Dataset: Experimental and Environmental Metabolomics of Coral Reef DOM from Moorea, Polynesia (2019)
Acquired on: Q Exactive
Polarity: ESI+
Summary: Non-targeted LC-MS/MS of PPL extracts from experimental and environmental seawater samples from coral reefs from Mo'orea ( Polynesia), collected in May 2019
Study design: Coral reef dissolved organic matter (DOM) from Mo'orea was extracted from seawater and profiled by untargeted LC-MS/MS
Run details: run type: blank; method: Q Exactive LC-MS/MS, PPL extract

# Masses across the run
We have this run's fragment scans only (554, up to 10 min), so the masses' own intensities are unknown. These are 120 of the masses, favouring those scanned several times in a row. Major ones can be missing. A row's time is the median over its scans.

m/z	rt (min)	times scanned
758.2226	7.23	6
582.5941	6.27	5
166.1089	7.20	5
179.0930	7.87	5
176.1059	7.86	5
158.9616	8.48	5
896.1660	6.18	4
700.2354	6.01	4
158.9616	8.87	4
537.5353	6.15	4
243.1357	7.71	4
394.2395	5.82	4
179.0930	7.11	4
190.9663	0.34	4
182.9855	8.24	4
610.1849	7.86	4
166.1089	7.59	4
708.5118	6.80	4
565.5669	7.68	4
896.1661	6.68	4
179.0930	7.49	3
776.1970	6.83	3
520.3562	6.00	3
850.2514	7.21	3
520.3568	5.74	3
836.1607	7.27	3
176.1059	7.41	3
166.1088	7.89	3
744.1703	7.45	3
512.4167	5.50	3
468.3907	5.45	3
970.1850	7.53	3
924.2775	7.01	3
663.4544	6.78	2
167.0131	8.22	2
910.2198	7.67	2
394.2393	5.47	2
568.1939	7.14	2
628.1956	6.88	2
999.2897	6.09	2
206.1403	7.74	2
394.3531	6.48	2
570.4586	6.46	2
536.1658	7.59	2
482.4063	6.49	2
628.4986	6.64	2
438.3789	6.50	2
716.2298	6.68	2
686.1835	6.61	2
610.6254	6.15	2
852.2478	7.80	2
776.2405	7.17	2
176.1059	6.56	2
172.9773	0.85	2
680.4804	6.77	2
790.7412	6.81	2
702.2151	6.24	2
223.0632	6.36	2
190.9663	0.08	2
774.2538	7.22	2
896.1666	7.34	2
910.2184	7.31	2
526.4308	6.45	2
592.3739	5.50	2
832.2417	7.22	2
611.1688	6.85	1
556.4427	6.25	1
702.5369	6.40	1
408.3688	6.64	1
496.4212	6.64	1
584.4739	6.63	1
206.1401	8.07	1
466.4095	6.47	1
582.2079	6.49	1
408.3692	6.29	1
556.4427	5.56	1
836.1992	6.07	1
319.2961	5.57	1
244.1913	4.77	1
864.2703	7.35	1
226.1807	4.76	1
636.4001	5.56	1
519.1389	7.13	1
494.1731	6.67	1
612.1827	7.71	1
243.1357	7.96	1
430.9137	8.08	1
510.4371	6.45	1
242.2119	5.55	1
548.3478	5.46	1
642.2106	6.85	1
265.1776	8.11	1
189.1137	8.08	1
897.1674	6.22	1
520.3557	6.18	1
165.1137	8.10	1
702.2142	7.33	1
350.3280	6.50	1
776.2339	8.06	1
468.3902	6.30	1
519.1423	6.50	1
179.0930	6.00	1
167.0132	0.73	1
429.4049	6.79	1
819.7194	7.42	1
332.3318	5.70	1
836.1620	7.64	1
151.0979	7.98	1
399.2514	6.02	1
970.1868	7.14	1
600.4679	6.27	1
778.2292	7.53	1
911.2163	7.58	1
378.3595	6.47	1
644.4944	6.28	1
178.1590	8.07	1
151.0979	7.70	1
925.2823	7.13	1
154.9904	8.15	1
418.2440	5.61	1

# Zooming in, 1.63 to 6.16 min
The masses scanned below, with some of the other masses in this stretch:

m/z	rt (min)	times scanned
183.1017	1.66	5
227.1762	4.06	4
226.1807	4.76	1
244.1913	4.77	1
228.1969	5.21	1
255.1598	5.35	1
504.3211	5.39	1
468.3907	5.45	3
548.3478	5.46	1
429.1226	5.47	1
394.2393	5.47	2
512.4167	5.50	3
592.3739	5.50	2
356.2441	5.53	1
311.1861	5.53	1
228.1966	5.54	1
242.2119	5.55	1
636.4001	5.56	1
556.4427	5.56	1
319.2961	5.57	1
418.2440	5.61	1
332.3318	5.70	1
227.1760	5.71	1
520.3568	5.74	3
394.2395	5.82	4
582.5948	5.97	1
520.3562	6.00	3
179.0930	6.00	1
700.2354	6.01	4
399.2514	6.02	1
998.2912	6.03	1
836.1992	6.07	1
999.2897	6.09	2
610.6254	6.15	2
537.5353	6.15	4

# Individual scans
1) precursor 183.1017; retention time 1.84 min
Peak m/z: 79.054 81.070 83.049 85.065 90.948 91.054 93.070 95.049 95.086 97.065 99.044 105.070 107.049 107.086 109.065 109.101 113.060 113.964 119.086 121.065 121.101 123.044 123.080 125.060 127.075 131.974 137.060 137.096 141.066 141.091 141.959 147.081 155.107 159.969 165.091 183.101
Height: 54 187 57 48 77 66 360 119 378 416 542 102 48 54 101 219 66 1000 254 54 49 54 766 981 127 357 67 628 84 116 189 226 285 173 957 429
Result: Ion C10H15O3+, likely [M+H]+ of C10H14O3; structure open. Confidence 0.83.
Peak assignments: 183.101 C10H15O3+ precursor | 165.091 C10H13O2+ (H2O lost) | 155.107 C9H15O2+ (CO lost) | 147.081 C10H11O+ (2 H2O lost) | 141.091 C8H13O2+ (C2H2O lost) | 137.096 C9H13O+ (CH2O2 lost) | 137.060 C8H9O2+ (C2H6O lost) | 127.075 C7H11O2+ (C3H4O lost) | 125.060 C7H9O2+ (C3H6O lost) | 123.080 C8H11O+ (C2H4O2 lost) | 123.044 C7H7O2+ (C3H8O lost) | 121.101 C9H13+ (CH2O3 lost) | 121.065 C8H9O+ (C2H6O2 lost) | 119.086 C9H11+ (CH2O2 + H2O lost) | 113.060 C6H9O2+ (C4H6O lost) | 109.101 C8H13+ (C2H2O3 lost) | 109.065 C7H9O+ (C3H6O2 lost) | 107.086 C8H11+ (C2H4O3 lost) | 107.049 C7H7O+ (C3H8O2 lost) | 105.070 C8H9+ (C2H6O3 lost) | 99.044 C5H7O2+ (C5H8O lost) | 97.065 C6H9O+ (C4H6O2 lost) | 95.086 C7H11+ (C3H4O3 lost) | 95.049 C6H7O+ (C4H8O2 lost) | 93.070 C7H9+ (C3H6O3 lost) | 91.054 C7H7+ (C3H8O3 lost) | 85.065 C5H9O+ (C5H6O2 lost) | 83.049 C5H7O+ (C5H8O2 lost) | 81.070 C6H9+ (C4H6O3 lost) | 79.054 C6H7+ (C4H8O3 lost)

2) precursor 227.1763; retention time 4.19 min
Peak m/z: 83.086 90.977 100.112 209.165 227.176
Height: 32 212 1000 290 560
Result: [M+H]+ of C12H22N2O2; best candidate, uncertain: 1,8-diazacyclotetradecane-2,7-dione, O=C1CCCCC(=O)NCCCCCCN1. Confidence 0.65.
Peak assignments: 227.176 C12H23N2O2+ precursor | 209.165 C12H21N2O+ (H2O lost) | 100.112 C6H14N+ (C6H9NO2 lost)
Chance of each structure for C12H22N2O2 [M+H]+: 1,8-diazacyclotetradecane-2,7-dione, O=C1CCCCC(=O)NCCCCCCN1 (0.65) | something else (0.35)

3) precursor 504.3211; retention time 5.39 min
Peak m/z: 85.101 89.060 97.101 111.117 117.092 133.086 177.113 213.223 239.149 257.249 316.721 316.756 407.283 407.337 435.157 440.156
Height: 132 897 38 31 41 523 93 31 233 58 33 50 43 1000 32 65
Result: [M+NH4]+ of C22H46O9S; probably C12-alkyl-5-ethoxy-sulfate, CCCCCCCCCCCCOCCOCCOCCOCCOCCOS(=O)(=O)O or a near isomer. Confidence 0.74. Class: Organic sulfuric acids and derivatives.
Peak assignments: 407.337 C22H47O6+ (H3NO3S lost) | 407.283 C21H43O5S+ | 257.249 C16H33O2+ | 239.149 C10H23O6+ | 177.113 C8H17O4+ | 133.086 C6H13O3+ | 117.092 C6H13O2+ | 89.060 C4H9O2+ | 85.101 C6H13+

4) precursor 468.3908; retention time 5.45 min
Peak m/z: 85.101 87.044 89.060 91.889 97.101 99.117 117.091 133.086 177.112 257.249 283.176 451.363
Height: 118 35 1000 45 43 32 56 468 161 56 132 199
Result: Ion C24H54NO7+, likely [M+NH4]+ of C24H50O7; structure open. Confidence 0.82. Class: Organooxygen compounds.
Peak assignments: 451.363 C24H51O7+ (NH3 lost) | 283.176 C12H27O7+ (C12H27N lost) | 117.091 C6H13O2+ | 97.101 C7H13+ | 85.101 C6H13+
Chance of each structure for C24H50O7 [M+NH4]+: Hexaethylene glycol monododecyl ether, CCCCCCCCCCCCOCCOCCOCCOCCOCCOCCO (0.38) | CCCCCCCCCCC(C)OCCOCCOCCOCCOCCOCCO (in silico) (0.05) | something else (0.57)

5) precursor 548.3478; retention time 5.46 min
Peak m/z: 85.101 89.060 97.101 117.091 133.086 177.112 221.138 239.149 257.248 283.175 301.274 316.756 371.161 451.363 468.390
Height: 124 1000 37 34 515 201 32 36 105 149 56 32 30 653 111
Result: Tentatively CCCCCCCCCCCCOCCOCCOCCOCCOCCOCCOS(=O)(=O)O or a related isomer (C24H50O10S, [M+NH4]+). Confidence 0.70. Class: Organic sulfuric acids and derivatives.
Peak assignments: 451.363 C24H51O7+ (H3NO3S lost) | 301.274 C18H37O3+ | 283.175 C12H27O7+ | 257.248 C16H33O2+ | 177.112 C8H17O4+ | 133.086 C6H13O3+ | 89.060 C4H9O2+ | 85.101 C6H13+

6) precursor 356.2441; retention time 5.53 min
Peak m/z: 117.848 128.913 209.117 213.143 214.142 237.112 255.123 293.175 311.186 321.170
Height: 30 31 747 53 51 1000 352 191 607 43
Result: Ion C19H34NO5+, likely [M+NH4]+ of C19H30O5; structure open. Confidence 0.87.
Peak assignments: 311.186 C17H27O5+ (C2H7N lost) | 293.175 C17H25O4+ | 255.123 C13H19O5+ (C6H15N lost) | 209.117 C12H17O3+ (C7H17NO2 lost)

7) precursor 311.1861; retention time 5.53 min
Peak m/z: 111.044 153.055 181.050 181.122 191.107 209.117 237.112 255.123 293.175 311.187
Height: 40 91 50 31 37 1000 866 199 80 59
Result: Tentative composition C17H27O5+. Confidence 0.83.
Peak assignments: 311.187 C17H27O5+ precursor | 293.175 C17H25O4+ (H2O lost) | 255.123 C13H19O5+ (C4H8 lost) | 237.112 C13H17O4+ (C4H10O lost) | 209.117 C12H17O3+ (C5H10O2 lost) | 181.050 C9H9O4+ (C8H18O lost) | 153.055 C8H9O3+ (C9H18O2 lost) | 111.044 C6H7O2+

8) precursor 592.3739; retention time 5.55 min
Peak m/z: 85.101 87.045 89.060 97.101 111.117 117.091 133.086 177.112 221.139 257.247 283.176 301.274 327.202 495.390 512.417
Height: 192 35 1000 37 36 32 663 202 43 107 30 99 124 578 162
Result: Tentatively CCCCCCCCCCCCOCCOCCOCCOCCOCCOCCOCCOS(=O)(=O)O or a related isomer (C26H54O11S, [M+NH4]+). Confidence 0.57. Class: Organic sulfuric acids and derivatives.
Peak assignments: 495.390 C26H55O8+ (H3NO3S lost) | 327.202 C14H31O8+ | 301.274 C18H37O3+ | 257.247 C16H33O2+ | 221.139 C10H21O5+ | 177.112 C8H17O4+ | 133.086 C6H13O3+ | 89.060 C4H9O2+ | 85.101 C6H13+

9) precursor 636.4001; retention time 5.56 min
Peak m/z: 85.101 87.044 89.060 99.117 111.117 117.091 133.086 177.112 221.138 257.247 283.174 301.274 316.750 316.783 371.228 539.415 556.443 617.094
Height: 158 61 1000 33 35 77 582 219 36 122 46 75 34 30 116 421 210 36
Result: [M+NH4]+ of C28H58O12S; probably CCCCCCCCCCCCOCCOCCOCCOCCOCCOCCOCCOCCOS(=O)(=O)O or a near isomer. Confidence 0.72. Class: Organic sulfuric acids and derivatives.
Peak assignments: 539.415 C28H59O9+ (H3NO3S lost) | 371.228 C16H35O9+ | 301.274 C18H37O3+ | 257.247 C16H33O2+ | 177.112 C8H17O4+ | 133.086 C6H13O3+ | 117.091 C6H13O2+ | 89.060 C4H9O2+ | 87.044 C4H7O2+ | 85.101 C6H13+

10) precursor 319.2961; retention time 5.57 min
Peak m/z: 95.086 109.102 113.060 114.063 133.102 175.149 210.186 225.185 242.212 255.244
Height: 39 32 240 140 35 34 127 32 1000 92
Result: Tentative formulas, best first: C17H39N2O3+ 0.31. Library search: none.

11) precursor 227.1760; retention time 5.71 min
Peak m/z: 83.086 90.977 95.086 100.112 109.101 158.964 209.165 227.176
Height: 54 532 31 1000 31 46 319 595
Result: [M+H]+ of C12H22N2O2; best candidate, uncertain: 1,8-diazacyclotetradecane-2,7-dione, O=C1CCCCC(=O)NCCCCCCN1. This scan alone may not settle the call. Confidence 0.57.
Peak assignments: 227.176 C12H23N2O2+ precursor | 209.165 C12H21N2O+ (H2O lost) | 100.112 C6H14N+ (C6H9NO2 lost) | 83.086 C6H11+ (C6H12N2O2 lost)
Chance of each structure for C12H22N2O2 [M+H]+: 1,8-diazacyclotetradecane-2,7-dione, O=C1CCCCC(=O)NCCCCCCN1 (0.57) | something else (0.43)

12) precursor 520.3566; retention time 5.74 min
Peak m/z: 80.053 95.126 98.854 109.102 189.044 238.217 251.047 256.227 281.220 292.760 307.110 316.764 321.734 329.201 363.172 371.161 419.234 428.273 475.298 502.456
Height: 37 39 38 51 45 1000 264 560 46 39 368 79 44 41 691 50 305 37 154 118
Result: Tentative composition C30H51NO4P+. This scan alone may not settle the call. Confidence 0.72.
Peak assignments: 475.298 C28H44O4P+ (C2H7N lost) | 419.234 C24H36O4P+ (C6H15N lost) | 363.172 C20H28O4P+ (C10H23N lost) | 307.110 C16H20O4P+ | 251.047 C12H12O4P+ | 238.217 C15H28NO+ | 109.102 C8H13+

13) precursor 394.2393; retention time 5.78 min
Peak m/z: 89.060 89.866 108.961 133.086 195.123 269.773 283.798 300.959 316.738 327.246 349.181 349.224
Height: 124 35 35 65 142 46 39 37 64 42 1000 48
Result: Losses from the precursor: C2H7N to 349.181. By mass alone: 89.060 C4H9O2+. No confident formula. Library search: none.

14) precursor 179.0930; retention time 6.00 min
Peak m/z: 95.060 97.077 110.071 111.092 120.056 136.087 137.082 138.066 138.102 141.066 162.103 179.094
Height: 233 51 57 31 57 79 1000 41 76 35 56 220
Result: Ion C8H11N4O+, likely [M+H]+ of C8H10N4O; structure open. Confidence 0.79.
Peak assignments: 179.094 C8H11N4O+ precursor | 138.066 C6H8N3O+ (C2H3N lost) | 137.082 C6H9N4+ (C2H2O lost) | 136.087 C7H10N3+ (HNCO lost) | 120.056 C6H6N3+ (C2H5NO lost) | 110.071 C5H8N3+ (C3H3NO lost) | 97.077 C5H9N2+ (C3H2N2O lost) | 95.060 C5H7N2+ (C3H4N2O lost)
Chance of each structure for C8H10N4O [M+H]+: CC(=O)Nc1c(C#N)c(C)nn1C (in silico) (0.11) | something else (0.89)

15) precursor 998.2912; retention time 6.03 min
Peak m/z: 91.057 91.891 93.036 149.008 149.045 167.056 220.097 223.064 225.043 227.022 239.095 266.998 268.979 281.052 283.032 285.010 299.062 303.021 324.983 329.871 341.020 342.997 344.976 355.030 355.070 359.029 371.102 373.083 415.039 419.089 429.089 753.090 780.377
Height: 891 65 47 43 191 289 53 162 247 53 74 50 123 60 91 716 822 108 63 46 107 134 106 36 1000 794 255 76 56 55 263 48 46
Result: Likely siloxane background ion. Confidence 0.95.

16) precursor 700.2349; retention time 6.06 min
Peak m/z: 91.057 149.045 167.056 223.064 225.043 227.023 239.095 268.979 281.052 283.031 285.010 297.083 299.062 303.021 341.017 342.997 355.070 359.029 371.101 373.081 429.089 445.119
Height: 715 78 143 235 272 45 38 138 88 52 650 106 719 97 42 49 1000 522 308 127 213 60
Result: Likely siloxane background ion. Confidence 0.95.

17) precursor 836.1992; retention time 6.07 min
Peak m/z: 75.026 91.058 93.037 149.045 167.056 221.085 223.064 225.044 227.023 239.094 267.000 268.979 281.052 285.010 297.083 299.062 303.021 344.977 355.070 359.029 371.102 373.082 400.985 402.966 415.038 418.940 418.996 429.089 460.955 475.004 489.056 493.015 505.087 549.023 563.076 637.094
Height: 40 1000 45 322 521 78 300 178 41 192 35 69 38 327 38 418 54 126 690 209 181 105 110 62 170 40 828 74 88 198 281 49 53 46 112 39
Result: Likely siloxane background ion. Confidence 0.95.

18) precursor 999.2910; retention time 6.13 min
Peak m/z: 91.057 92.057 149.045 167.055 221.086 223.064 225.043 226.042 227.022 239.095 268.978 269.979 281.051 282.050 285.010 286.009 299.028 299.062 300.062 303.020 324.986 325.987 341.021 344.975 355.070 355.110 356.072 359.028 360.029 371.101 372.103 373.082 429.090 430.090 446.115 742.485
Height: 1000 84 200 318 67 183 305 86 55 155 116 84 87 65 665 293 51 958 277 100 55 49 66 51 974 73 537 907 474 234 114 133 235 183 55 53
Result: Likely siloxane background ion. Confidence 0.95.

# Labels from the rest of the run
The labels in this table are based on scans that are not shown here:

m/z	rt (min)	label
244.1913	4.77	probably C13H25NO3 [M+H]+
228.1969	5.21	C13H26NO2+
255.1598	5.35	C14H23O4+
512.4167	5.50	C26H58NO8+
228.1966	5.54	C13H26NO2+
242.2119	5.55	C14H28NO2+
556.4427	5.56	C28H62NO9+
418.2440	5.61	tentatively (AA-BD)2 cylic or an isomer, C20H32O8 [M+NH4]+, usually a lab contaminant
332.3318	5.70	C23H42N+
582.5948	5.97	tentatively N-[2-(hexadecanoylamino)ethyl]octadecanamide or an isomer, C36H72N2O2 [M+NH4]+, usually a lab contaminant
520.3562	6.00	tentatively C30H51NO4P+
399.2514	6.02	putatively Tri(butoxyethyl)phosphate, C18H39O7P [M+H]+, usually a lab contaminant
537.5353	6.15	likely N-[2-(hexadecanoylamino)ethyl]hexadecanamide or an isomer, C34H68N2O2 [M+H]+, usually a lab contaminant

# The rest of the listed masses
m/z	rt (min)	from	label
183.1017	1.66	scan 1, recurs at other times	probably C10H14O3 [M+H]+ (perhaps background, or a peak's tail)
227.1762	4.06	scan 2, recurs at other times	tentatively 1,8-diazacyclotetradecane-2,7-dione, C12H22N2O2 [M+H]+, usually a lab contaminant (perhaps background, or a peak's tail)
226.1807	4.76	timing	probably [M+H-H2O]+ of the molecule that gives 244.1913 (C13H25NO3)
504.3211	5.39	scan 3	likely C12-alkyl-5-ethoxy-sulfate or an isomer, C22H46O9S [M+NH4]+, usually a lab contaminant
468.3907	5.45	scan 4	probably C24H50O7 [M+NH4]+
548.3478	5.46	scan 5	tentatively CCCCCCCCCCCCOCCOCCOCCOCCOCCOCCOS(=O)(=O)O or an isomer, C24H50O10S [M+NH4]+, usually a lab contaminant
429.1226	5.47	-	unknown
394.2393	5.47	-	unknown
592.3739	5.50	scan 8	tentatively CCCCCCCCCCCCOCCOCCOCCOCCOCCOCCOCCOS(=O)(=O)O or an isomer, C26H54O11S [M+NH4]+, usually a lab contaminant
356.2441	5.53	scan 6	probably C19H30O5 [M+NH4]+
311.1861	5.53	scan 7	tentatively C17H27O5+
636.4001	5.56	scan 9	likely CCCCCCCCCCCCOCCOCCOCCOCCOCCOCCOCCOCCOS(=O)(=O)O or an isomer, C28H58O12S [M+NH4]+, usually a lab contaminant
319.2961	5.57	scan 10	unknown
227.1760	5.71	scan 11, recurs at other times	tentatively 1,8-diazacyclotetradecane-2,7-dione, C12H22N2O2 [M+H]+, usually a lab contaminant (perhaps background, or a peak's tail)
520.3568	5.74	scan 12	tentatively C30H51NO4P+
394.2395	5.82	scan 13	unknown
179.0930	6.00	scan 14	probably C8H10N4O [M+H]+
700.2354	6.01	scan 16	probably a siloxane background ion
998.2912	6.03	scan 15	probably a siloxane background ion
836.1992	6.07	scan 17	probably a siloxane background ion
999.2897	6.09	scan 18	probably a siloxane background ion
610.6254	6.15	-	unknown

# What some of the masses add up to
- At 4.77 min, 2 masses probably come from one molecule, C13H25NO3: 244.1913 [M+H]+ and 226.1807 [M+H-H2O]+.